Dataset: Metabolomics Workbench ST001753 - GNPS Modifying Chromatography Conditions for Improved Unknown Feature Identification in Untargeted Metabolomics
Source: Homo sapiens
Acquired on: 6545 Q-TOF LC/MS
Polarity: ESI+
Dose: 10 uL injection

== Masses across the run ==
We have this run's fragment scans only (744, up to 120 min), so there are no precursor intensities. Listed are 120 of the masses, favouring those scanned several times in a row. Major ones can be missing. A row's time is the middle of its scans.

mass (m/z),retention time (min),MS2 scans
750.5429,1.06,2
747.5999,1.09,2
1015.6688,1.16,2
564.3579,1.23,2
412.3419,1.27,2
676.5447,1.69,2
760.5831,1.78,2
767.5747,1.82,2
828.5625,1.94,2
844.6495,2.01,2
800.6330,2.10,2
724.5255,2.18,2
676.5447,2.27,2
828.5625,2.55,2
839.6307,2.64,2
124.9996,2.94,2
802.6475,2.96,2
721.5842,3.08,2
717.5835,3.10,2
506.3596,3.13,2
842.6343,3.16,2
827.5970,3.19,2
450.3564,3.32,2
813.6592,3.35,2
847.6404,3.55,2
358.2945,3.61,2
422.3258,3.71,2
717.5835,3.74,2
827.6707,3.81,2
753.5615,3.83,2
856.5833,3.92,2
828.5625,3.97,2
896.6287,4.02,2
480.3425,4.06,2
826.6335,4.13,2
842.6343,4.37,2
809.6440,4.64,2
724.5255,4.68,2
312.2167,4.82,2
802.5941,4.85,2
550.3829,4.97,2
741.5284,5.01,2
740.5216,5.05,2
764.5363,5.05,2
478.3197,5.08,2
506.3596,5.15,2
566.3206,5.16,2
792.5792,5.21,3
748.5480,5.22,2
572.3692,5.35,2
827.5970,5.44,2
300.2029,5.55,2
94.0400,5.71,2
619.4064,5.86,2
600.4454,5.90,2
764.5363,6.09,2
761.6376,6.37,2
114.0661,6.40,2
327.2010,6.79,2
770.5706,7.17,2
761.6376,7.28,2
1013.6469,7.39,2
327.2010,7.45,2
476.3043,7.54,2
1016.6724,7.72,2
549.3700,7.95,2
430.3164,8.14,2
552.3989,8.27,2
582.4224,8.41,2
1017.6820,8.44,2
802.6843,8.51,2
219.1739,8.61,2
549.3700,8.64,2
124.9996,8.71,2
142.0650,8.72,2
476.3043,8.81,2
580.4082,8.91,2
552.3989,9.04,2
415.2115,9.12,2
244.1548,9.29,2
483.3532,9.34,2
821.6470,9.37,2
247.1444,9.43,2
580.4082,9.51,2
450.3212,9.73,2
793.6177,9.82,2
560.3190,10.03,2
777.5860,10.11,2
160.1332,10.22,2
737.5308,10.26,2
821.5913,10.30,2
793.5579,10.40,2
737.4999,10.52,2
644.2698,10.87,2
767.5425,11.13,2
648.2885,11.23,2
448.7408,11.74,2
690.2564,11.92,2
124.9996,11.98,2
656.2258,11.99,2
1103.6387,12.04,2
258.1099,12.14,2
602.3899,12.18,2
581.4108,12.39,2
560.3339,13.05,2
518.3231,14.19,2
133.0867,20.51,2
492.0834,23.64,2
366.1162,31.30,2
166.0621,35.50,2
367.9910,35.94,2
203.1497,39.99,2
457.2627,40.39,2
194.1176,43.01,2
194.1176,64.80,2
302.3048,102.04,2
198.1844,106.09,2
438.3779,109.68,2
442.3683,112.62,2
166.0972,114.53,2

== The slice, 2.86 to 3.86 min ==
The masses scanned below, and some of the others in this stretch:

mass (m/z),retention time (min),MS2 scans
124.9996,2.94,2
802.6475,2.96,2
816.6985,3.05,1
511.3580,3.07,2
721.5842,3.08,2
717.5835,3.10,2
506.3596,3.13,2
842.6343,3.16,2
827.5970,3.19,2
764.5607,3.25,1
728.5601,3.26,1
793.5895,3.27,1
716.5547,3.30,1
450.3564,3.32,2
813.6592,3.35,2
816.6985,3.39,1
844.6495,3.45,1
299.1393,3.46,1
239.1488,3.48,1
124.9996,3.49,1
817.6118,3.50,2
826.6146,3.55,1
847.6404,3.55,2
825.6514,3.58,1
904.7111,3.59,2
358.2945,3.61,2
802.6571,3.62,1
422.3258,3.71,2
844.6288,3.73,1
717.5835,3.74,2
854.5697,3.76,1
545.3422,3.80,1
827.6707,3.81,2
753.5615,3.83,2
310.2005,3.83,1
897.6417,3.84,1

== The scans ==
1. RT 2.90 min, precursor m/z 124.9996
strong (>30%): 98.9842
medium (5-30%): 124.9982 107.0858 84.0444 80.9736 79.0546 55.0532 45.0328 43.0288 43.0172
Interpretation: Likely formula C2H5O4P ([M+H]+, ion C2H6O4P+).
Annotated peaks: 43.0172: C2H3O+; 45.0328: C2H5O+; 80.9736: H2O3P+; 98.9842: H4O4P+; 124.9982: precursor

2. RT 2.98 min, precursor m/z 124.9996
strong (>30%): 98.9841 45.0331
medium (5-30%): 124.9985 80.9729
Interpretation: Likely formula C2H5O4P ([M+H]+, ion C2H6O4P+).
Structure candidates, most likely first: O=P1(O)OCCO1 as [M+H]+ (39%); 2-Hydroxyethyl phosphate, O=P(O)(O)OCCO as [M+H-H2O]+ (8%); none of these (53%)
Annotated peaks: 45.0331: C2H5O+; 80.9729: H2O3P+; 98.9841: H4O4P+; 124.9985: precursor

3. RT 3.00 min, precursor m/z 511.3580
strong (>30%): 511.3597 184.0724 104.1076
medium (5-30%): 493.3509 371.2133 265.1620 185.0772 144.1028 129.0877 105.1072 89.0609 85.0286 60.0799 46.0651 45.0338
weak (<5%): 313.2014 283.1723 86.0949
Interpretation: By mass alone: 144.1028 C7H14NO2+, 104.1076 C5H14NO+, 85.0286 C4H5O2+, 60.0799 C3H10N+, 46.0651 C2H8N+, 45.0338 C2H5O+. Commonly read as 104.1076 (choline), 85.0286 (the acylcarnitine marker), though other structures fit.

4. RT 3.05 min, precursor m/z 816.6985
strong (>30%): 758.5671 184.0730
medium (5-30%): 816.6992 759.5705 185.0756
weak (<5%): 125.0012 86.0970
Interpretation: Tentatively the lipid SM 42:1;O2 (C47H95N2O6P, [M+H]+). What was isolated is the M+1 isotope of that ion.

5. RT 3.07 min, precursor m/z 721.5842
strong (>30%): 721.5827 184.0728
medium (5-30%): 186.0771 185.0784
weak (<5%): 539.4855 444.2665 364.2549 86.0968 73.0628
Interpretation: Likely formula C39H81N2O7P ([M+H]+, ion C39H82N2O7P+).
Annotated peaks: 539.4855: C37H63O2+; 721.5827: precursor

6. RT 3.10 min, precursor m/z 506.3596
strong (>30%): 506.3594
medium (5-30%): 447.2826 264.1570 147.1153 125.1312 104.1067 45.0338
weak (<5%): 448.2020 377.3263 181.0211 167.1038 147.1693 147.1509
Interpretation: Ion formula C26H53NO6P+; adduct and structure open. A better scan would help confirm this.

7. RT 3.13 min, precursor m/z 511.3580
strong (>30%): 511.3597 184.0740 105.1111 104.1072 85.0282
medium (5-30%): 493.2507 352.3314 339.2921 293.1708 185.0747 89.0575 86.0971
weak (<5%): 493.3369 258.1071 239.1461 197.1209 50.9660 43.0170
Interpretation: By mass alone: 104.1072 C5H14NO+, 86.0971 C5H12N+, 85.0282 C4H5O2+. Commonly read as 104.1072 (choline), though other structures fit.

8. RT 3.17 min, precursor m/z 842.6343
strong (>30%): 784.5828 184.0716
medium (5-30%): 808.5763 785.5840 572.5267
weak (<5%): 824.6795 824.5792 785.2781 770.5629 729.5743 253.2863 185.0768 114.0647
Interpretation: Best ion formula, uncertain: C46H89N3O8P+. Another ion of the same compound would help confirm this.
Annotated peaks: 784.5828: C44H83NO8P+

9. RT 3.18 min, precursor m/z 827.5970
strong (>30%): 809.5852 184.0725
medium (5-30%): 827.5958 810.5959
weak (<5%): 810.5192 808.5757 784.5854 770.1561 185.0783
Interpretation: Tentatively the lipid PC 38:4;O (C46H84NO9P, [M+H]+). What was isolated is the M+1 isotope of that ion.

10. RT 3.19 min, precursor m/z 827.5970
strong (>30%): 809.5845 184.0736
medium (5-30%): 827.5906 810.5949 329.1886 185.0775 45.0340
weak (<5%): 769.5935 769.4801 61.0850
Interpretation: Tentatively the lipid PC 38:4;O (C46H84NO9P, [M+H]+). What was isolated is the M+1 isotope of that ion.

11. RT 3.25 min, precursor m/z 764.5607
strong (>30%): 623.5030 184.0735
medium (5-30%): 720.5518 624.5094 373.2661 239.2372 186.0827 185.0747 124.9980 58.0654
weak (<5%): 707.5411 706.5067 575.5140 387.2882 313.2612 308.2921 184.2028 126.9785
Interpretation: Best ion formula, uncertain: C42H80NNaO7P+. Another ion of the same compound would help confirm this.
Annotated peaks: 58.0654: C3H8N+; 239.2372: C16H31O+; 707.5411: C42H76O6P+

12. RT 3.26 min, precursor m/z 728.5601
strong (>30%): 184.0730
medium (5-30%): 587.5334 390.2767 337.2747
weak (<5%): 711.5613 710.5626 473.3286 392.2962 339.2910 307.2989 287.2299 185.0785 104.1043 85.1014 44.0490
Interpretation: Ion formula C41H79NO7P+; adduct and structure open. Likely class: Glycerophospholipids.
Annotated peaks: 85.1014: C6H13+; 337.2747: C21H37O3+; 392.2962: C27H38NO+

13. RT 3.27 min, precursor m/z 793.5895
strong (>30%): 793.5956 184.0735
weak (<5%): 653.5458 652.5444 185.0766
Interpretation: Tentatively the lipid PC O-38:6 (C46H82NO7P, [M+H]+). What was isolated is the M+1 isotope of that ion.

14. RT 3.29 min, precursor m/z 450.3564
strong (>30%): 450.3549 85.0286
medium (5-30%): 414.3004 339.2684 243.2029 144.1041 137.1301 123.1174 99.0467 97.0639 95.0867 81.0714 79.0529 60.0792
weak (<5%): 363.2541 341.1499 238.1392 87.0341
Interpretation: Best ion formula, uncertain: C27H48NO4+.

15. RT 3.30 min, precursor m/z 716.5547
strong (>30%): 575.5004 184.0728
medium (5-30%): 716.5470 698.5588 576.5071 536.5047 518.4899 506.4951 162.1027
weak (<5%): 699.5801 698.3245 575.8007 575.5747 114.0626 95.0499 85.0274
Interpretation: Likely formula C40H78NO7P ([M+H]+, ion C40H79NO7P+). Likely class: Glycerophospholipids.
Annotated peaks: 506.4951: C33H64NO2+; 518.4899: C34H64NO2+; 536.5047: C34H66NO3+; 575.5004: C37H67O4+; 576.5071: C33H71NO4P+

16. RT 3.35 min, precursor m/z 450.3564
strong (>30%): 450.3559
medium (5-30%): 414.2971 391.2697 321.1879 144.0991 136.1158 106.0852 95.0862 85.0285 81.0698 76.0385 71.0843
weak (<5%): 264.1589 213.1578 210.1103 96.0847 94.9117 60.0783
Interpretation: Best ion formula, uncertain: C27H48NO4+.
Annotated peaks: 71.0843: C5H11+; 76.0385: C2H6NO2+; 81.0698: C6H9+; 85.0285: C4H5O2+; 95.0862: C7H11+; 106.0852: C4H12NO2+; 264.1589: C15H22NO3+; 450.3559: precursor

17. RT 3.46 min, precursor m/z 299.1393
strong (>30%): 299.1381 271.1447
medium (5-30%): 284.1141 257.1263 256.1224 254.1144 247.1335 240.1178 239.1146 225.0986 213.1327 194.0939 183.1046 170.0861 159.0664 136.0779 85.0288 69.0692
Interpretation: Likely formula C17H18N2O3 ([M+H]+, ion C17H19N2O3+).

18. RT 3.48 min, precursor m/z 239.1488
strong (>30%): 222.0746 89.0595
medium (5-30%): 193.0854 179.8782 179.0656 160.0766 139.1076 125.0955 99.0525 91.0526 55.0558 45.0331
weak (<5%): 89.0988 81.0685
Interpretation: [M+H]+ of C10H22O6; best candidate, uncertain: pentaethylene glycol, OCCOCCOCCOCCOCCO. This spectrum alone may not be enough to confirm it.
Structure candidates for C10H22O6 [M+H]+, most likely first: pentaethylene glycol, OCCOCCOCCOCCOCCO (53%); none of these (47%)
Annotated peaks: 45.0331: C2H5O+; 89.0595: C4H9O2+; 125.0955: C8H13O+

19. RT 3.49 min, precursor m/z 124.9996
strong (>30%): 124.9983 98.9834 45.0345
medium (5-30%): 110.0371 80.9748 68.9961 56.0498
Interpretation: Likely formula C2H5O4P ([M+H]+, ion C2H6O4P+).
Structure candidates, most likely first: O=P1(O)OCCO1 as [M+H]+ (39%); 2-Hydroxyethyl phosphate, O=P(O)(O)OCCO as [M+H-H2O]+ (8%); none of these (53%)
Annotated peaks: 45.0345: C2H5O+; 98.9834: H4O4P+; 124.9983: precursor

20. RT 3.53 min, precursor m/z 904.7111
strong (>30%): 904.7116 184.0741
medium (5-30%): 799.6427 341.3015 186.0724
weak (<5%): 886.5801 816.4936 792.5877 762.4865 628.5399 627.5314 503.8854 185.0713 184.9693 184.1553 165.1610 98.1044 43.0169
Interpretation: Likely formula C54H98NO7P ([M+H]+, ion C54H99NO7P+). A better scan would help confirm this.
Annotated peaks: 627.5314: C41H71O4+; 628.5399: C37H75NO4P+; 904.7116: precursor

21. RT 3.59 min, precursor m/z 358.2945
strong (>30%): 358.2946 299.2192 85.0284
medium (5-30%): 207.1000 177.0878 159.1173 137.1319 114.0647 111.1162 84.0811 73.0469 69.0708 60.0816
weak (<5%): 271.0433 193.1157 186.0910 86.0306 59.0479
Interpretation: Fragments are those of a acylcarnitine. Mass fits CAR 13:0, C20H39NO4, as [M+H]+.
Annotated peaks: 59.0479: C3H7O+; 60.0816: C3H10N+; 69.0708: C5H9+; 84.0811: C5H10N+; 85.0284: C4H5O2+; 111.1162: C8H15+; 137.1319: C10H17+; 159.1173: C12H15+; 299.2192: C17H31O4+; 358.2946: precursor

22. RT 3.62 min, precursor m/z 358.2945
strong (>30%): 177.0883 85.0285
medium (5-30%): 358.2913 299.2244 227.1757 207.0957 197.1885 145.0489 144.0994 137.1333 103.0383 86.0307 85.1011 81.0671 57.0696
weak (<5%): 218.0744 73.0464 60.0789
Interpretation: Best ion formula, uncertain: C20H40NO4+. A better scan would help confirm this.
Annotated peaks: 57.0696: C4H9+; 85.0285: C4H5O2+; 85.1011: C6H13+; 103.0383: C4H7O3+; 137.1333: C10H17+; 145.0489: C6H9O4+; 197.1885: C13H25O+; 358.2913: precursor

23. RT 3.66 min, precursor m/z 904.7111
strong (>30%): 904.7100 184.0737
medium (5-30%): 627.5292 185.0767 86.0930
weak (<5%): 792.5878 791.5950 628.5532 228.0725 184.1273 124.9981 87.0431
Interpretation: Likely formula C54H98NO7P ([M+H]+, ion C54H99NO7P+).
Annotated peaks: 791.5950: C47H84O7P+; 792.5878: C46H83NO7P+; 904.7100: precursor

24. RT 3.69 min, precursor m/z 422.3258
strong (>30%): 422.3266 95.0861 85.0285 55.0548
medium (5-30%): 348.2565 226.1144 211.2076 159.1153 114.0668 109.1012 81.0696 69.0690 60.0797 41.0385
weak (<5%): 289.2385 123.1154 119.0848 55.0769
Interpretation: Ion formula C25H44NO4+; adduct and structure open. Likely class: Fatty Acyls.
Annotated peaks: 41.0385: C3H5+; 55.0548: C4H7+; 60.0797: C3H10N+; 69.0690: C5H9+; 81.0696: C6H9+; 85.0285: C4H5O2+; 95.0861: C7H11+; 109.1012: C8H13+; 119.0848: C9H11+; 289.2385: C16H33O4+; 422.3266: precursor

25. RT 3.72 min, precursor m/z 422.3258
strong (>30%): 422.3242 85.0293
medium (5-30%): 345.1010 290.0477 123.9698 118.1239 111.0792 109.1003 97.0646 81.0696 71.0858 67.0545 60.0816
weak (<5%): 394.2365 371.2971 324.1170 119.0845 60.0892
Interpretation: Ion formula C25H44NO4+; adduct and structure open. Likely class: Fatty Acyls.
Annotated peaks: 60.0816: C3H10N+; 67.0545: C5H7+; 71.0858: C5H11+; 81.0696: C6H9+; 85.0293: C4H5O2+; 97.0646: C6H9O+; 109.1003: C8H13+; 111.0792: C7H11O+; 119.0845: C9H11+; 422.3242: precursor

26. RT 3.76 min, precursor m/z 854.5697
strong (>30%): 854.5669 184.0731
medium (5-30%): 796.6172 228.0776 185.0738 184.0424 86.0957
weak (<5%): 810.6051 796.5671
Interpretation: Level 3: PC 42:10 | C50H80NO8P | [M+H]+.
Annotated peaks: 86.0957: C5H12N+; 228.0776: C10H15NO3P+; 854.5669: precursor

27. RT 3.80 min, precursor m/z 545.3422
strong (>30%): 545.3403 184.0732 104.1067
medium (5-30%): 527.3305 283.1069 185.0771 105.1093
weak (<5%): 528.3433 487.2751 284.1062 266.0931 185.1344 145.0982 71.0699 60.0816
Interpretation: Losses from the precursor: H2O to 527.3305. By mass alone: 104.1067 C5H14NO+. Commonly read as 104.1067 (choline), though other structures fit.

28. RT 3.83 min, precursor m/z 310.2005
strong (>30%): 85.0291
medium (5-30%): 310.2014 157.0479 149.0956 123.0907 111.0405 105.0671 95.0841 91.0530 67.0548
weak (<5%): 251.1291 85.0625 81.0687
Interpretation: Best ion formula, uncertain: C17H28NO4+. This spectrum alone may not be enough to confirm it.
Annotated peaks: 67.0548: C5H7+; 85.0291: C4H5O2+; 91.0530: C7H7+; 149.0956: C10H13O+; 310.2014: precursor

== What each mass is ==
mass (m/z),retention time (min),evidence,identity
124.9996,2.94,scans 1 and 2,probably C2H5O4P [M+H]+
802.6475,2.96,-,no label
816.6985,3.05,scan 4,perhaps an isotope peak of C47H96N2O6P+
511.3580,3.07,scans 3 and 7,no label
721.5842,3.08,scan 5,probably C39H81N2O7P [M+H]+
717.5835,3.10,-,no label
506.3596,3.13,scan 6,probably C26H53NO6P+
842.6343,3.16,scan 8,tentatively C46H89N3O8P+
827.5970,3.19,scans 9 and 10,perhaps an isotope peak of C46H85NO9P+
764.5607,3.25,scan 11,tentatively C42H80NNaO7P+
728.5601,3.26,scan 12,C41H79NO7P+
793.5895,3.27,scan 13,perhaps an isotope peak of C46H83NO7P+
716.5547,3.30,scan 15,probably C40H78NO7P [M+H]+
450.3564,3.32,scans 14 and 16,tentatively C27H48NO4+
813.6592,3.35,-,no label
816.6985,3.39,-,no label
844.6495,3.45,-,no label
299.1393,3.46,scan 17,probably C17H18N2O3 [M+H]+
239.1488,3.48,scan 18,"tentatively pentaethylene glycol, C10H22O6 [M+H]+, usually a lab contaminant"
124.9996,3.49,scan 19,probably C2H5O4P [M+H]+
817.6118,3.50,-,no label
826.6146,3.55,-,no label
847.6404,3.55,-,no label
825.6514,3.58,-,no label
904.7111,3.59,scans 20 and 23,probably C54H98NO7P [M+H]+
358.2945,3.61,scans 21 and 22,"CAR 13:0, C20H39NO4 [M+H]+"
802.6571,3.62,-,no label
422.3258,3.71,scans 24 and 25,C25H44NO4+
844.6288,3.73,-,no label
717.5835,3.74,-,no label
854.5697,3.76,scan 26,"PC 42:10, C50H80NO8P [M+H]+"
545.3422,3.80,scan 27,no label
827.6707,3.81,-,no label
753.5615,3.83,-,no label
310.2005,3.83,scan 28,tentatively C17H28NO4+
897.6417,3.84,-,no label